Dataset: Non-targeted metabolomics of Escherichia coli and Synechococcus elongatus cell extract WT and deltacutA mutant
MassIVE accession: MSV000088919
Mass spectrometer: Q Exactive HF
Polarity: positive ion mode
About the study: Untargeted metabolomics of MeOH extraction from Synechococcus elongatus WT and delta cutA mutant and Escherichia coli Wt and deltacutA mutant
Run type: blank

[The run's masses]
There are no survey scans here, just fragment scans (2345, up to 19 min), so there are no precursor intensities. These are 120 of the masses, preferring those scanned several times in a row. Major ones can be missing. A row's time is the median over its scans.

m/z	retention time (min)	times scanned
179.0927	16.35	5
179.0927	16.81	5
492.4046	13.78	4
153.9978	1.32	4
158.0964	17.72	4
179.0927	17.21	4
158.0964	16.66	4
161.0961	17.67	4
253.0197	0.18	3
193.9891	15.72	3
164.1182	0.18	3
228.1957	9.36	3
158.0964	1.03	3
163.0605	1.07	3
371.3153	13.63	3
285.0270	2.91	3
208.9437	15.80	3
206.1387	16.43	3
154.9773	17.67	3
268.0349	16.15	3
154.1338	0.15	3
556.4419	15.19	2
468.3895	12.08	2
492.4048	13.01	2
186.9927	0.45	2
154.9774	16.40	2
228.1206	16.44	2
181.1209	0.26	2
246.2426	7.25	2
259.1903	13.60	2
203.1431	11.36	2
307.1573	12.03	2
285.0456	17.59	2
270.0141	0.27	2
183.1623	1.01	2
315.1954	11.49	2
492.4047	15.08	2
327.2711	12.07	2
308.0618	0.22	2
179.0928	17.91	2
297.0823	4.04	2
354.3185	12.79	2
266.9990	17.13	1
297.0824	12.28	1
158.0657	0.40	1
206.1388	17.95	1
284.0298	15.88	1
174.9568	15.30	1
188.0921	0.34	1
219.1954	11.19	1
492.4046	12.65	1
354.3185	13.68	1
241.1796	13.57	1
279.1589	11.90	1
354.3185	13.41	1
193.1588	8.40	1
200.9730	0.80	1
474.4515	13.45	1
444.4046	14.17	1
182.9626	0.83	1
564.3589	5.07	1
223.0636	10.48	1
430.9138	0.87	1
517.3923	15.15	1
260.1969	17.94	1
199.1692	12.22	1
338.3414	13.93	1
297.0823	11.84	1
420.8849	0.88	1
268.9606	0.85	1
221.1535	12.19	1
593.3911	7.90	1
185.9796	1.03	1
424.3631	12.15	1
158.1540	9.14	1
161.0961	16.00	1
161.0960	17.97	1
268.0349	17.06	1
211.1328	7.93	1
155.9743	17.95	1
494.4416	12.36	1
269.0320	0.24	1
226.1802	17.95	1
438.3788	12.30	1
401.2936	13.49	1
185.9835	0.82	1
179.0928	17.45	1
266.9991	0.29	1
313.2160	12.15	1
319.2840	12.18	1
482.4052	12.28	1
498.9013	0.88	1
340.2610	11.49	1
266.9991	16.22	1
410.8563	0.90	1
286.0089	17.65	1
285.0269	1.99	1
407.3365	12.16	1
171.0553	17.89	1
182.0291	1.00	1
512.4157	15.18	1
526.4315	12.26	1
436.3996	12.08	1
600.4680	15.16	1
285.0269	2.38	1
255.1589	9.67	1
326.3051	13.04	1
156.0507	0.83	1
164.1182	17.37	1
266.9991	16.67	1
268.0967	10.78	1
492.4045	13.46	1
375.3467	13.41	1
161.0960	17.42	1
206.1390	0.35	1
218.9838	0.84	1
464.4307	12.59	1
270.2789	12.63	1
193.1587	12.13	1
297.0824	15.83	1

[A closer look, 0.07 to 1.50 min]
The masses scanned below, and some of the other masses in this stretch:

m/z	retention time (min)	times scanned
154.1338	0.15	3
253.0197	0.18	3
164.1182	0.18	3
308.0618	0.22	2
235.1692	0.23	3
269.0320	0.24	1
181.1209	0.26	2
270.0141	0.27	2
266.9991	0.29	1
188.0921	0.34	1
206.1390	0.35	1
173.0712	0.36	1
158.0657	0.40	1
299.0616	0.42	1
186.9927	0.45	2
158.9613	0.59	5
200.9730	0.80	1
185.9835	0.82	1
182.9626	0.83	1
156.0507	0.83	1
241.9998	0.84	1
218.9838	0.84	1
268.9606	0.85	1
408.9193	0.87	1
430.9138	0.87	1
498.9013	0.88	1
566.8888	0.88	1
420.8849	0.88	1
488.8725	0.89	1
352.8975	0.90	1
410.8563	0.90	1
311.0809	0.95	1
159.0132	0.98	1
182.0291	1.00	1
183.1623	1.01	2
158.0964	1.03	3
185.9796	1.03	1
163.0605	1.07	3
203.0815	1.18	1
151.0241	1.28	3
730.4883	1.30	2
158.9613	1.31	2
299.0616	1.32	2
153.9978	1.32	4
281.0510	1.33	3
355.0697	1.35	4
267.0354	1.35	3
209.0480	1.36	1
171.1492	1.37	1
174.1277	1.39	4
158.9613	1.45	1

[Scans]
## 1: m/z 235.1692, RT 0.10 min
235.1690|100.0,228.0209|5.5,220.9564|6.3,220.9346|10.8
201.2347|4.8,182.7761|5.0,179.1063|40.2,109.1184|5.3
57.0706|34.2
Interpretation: Likely formula C15H22O2 ([M+H]+, ion C15H23O2+).
Assigned peaks:
  57.0706 C4H9+
  179.1063 C11H15O2+
  235.1690 precursor
Structure candidates for C15H22O2 [M+H]+, most likely first:
  47% 3,5-Ditert-butyl-4-hydroxybenzaldehyde, CC(C)(C)c1cc(C=O)cc(C(C)(C)C)c1O
  8% 3,5-Di-tert-butylsalicylaldehyde, CC(C)(C)c1cc(C=O)c(O)c(C(C)(C)C)c1
  45% none of these

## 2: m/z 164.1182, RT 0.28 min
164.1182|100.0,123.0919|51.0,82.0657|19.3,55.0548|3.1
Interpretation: The ion is C9H14N3+.
Assigned peaks:
  55.0548 C4H7+
  82.0657 C5H8N+
  123.0919 C7H11N2+
  164.1182 precursor

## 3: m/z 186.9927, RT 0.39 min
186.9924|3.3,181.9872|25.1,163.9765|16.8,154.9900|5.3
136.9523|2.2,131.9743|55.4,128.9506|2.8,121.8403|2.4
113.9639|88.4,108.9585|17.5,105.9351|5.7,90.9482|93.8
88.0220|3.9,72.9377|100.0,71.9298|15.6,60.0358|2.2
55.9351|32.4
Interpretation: Likely inorganic or metal-containing ion.

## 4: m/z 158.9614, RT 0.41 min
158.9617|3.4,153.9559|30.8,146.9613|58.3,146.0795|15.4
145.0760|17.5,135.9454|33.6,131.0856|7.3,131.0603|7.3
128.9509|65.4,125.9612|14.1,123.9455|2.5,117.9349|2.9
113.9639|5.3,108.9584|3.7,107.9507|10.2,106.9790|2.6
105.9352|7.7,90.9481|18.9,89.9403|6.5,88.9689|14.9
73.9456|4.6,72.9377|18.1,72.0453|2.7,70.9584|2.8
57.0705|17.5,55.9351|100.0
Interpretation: Likely salt cluster ion.

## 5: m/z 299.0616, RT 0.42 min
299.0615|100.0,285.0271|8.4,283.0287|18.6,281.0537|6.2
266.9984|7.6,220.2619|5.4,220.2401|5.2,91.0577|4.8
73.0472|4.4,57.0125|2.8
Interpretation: Likely metal adduct ion.

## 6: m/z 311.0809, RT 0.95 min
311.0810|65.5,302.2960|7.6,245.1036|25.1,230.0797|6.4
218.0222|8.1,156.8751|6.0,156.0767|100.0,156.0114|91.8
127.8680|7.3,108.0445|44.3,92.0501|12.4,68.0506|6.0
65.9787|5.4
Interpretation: Neutral formula C12H14N4O4S ([M+H]+); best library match Sulfadimethoxine, SMILES COc1cc(NS(=O)(=O)c2ccc(N)cc2)nc(OC)n1. The isomer Sulfadoxine (COc1ncnc(NS(=O)(=O)c2ccc(N)cc2)c1OC) fits about as well. (Benzene and substituted derivatives).
Assigned peaks:
  92.0501 C6H6N+
  108.0445 C6H6NO+
  156.0114 C6H6NO2S+
  156.0767 C6H10N3O2+
  245.1036 C12H13N4O2+
  311.0810 precursor

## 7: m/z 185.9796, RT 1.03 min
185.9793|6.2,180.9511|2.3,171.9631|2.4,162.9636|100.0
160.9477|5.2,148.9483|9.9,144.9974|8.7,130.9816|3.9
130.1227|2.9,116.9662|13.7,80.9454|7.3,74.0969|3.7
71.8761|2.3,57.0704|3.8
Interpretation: Likely inorganic or metal-containing ion.

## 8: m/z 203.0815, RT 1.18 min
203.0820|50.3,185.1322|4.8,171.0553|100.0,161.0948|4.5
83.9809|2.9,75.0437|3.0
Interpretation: Likely formula C11H10N2O2 ([M+H]+, ion C11H11N2O2+).
Assigned peaks:
  171.0553 C10H7N2O+
  203.0820 precursor

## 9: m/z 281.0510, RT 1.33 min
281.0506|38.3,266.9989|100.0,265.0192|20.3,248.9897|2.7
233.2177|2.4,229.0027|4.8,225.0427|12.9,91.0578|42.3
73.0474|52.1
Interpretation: Likely siloxane background ion.

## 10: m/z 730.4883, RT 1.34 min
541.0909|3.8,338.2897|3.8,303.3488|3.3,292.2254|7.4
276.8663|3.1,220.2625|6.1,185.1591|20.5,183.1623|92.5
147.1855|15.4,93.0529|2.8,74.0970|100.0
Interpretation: Formula candidates: C42H68NO9+ 0.39. By mass alone: 74.0970 C4H12N+.

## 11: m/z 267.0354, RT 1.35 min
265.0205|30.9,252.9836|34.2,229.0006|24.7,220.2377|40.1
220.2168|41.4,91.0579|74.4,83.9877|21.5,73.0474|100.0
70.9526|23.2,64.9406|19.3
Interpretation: Likely siloxane background ion. A better scan would help confirm this.

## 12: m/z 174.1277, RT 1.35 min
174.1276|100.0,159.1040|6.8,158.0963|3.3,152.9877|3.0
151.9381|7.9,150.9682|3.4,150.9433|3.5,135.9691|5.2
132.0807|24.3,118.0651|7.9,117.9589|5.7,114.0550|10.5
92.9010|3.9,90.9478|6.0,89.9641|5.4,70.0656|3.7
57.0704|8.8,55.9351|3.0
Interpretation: The ion is C12H16N+.

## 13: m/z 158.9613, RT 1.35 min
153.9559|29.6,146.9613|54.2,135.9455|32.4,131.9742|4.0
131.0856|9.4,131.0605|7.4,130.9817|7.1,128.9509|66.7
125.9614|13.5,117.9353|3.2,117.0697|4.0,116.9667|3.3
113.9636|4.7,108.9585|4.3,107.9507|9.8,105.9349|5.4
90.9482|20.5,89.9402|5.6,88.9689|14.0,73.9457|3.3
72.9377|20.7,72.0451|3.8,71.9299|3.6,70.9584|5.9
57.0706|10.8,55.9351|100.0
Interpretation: Likely salt cluster ion.

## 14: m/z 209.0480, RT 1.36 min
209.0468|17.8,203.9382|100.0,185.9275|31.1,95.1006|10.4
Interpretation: Reads as calcium adduct ion (CaC9H13O3+). A better scan would help confirm this.

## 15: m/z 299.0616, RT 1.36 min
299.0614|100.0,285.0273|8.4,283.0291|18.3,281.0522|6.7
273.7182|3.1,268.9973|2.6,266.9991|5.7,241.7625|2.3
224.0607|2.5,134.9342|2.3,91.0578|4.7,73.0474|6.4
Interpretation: Likely metal adduct ion.

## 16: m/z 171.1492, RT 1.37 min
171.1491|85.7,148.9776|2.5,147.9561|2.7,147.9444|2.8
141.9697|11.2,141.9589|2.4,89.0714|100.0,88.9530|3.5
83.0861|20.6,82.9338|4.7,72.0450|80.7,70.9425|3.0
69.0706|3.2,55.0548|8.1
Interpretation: Likely formula C9H18N2O ([M+H]+, ion C9H19N2O+).
Assigned peaks:
  55.0548 C4H7+
  72.0450 C3H6NO+
  83.0861 C6H11+
  89.0714 C3H9N2O+
  171.1491 precursor
Structure candidates for C9H18N2O [M+H]+, most likely first:
  28% 3-Cyclohexyl-1,1-dimethylurea, CN(C)C(=O)NC1CCCCC1
  72% none of these

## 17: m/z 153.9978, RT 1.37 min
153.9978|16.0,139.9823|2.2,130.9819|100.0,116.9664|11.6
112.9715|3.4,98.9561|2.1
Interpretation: Likely inorganic or metal-containing ion.

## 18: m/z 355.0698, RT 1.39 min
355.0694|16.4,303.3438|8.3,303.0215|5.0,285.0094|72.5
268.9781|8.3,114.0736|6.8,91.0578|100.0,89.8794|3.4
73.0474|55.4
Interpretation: Likely siloxane background ion.

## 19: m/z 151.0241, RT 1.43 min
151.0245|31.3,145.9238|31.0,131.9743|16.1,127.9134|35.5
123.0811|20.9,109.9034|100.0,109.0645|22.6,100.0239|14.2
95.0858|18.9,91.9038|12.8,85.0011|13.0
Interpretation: Likely inorganic or metal-containing ion. A better scan would help confirm this.

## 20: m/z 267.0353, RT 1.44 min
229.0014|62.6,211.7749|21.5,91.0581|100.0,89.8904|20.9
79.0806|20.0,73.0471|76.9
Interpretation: Likely siloxane background ion. A better scan would help confirm this.

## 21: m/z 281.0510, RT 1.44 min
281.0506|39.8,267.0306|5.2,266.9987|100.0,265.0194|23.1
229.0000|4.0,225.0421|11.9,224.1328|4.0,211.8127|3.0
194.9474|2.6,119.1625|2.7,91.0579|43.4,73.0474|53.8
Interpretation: Likely siloxane background ion.

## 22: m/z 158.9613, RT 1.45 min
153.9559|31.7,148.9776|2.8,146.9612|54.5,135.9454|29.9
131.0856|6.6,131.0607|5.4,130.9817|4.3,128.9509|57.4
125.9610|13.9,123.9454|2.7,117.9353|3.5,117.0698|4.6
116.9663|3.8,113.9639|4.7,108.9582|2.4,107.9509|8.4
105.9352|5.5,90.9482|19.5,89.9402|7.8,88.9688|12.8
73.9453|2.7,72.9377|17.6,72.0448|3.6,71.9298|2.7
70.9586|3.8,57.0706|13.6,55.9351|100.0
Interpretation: Likely salt cluster ion.

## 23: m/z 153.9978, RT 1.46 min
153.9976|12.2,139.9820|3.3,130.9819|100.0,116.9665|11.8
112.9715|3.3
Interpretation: Likely inorganic or metal-containing ion.

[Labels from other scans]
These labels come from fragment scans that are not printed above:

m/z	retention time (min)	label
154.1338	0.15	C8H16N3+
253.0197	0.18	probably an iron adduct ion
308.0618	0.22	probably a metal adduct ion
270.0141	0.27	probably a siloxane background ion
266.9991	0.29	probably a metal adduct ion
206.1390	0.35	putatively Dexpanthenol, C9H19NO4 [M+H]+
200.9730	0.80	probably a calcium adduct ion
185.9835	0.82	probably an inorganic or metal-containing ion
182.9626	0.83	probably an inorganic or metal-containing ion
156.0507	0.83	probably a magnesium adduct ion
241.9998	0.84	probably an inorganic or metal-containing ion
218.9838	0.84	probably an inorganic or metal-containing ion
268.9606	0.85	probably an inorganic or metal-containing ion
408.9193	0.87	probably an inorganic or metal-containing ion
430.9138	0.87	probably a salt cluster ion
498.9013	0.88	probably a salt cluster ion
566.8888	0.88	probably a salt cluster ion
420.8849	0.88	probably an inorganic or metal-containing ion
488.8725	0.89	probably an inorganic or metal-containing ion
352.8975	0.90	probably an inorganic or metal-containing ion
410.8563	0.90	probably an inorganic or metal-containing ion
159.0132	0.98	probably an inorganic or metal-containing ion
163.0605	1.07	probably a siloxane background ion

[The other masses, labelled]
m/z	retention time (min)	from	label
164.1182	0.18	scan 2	C9H14N3+
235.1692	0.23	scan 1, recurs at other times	probably C15H22O2 [M+H]+ (perhaps background, or a peak's tail)
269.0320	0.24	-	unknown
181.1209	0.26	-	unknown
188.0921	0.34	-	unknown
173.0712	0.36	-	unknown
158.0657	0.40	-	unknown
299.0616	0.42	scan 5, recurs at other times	probably a metal adduct ion (perhaps background, or a peak's tail)
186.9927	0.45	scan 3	probably an inorganic or metal-containing ion
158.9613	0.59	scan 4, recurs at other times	probably a salt cluster ion (perhaps background, or a peak's tail)
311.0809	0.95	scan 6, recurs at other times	putatively Sulfadimethoxine or an isomer, C12H14N4O4S [M+H]+, often an added standard (perhaps background, or a peak's tail)
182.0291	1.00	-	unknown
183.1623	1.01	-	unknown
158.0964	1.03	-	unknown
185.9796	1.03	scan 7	probably an inorganic or metal-containing ion
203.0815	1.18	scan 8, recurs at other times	probably C11H10N2O2 [M+H]+ (perhaps background, or a peak's tail)
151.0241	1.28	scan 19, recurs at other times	probably an inorganic or metal-containing ion (perhaps background, or a peak's tail)
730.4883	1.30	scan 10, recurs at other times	unknown (perhaps background, or a peak's tail)
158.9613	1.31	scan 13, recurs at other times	probably a salt cluster ion (perhaps background, or a peak's tail)
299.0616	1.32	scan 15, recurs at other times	probably a metal adduct ion (perhaps background, or a peak's tail)
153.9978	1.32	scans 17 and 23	probably an inorganic or metal-containing ion
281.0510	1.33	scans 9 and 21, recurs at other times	probably a siloxane background ion (perhaps background, or a peak's tail)
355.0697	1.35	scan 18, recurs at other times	probably a siloxane background ion (perhaps background, or a peak's tail)
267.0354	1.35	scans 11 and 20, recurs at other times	probably a siloxane background ion (perhaps background, or a peak's tail)
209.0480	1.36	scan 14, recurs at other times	probably a calcium adduct ion (perhaps background, or a peak's tail)
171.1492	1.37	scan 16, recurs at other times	probably C9H18N2O [M+H]+ (perhaps background, or a peak's tail)
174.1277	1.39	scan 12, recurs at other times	probably C12H16N+ (perhaps background, or a peak's tail)
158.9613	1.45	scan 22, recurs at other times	probably a salt cluster ion (perhaps background, or a peak's tail)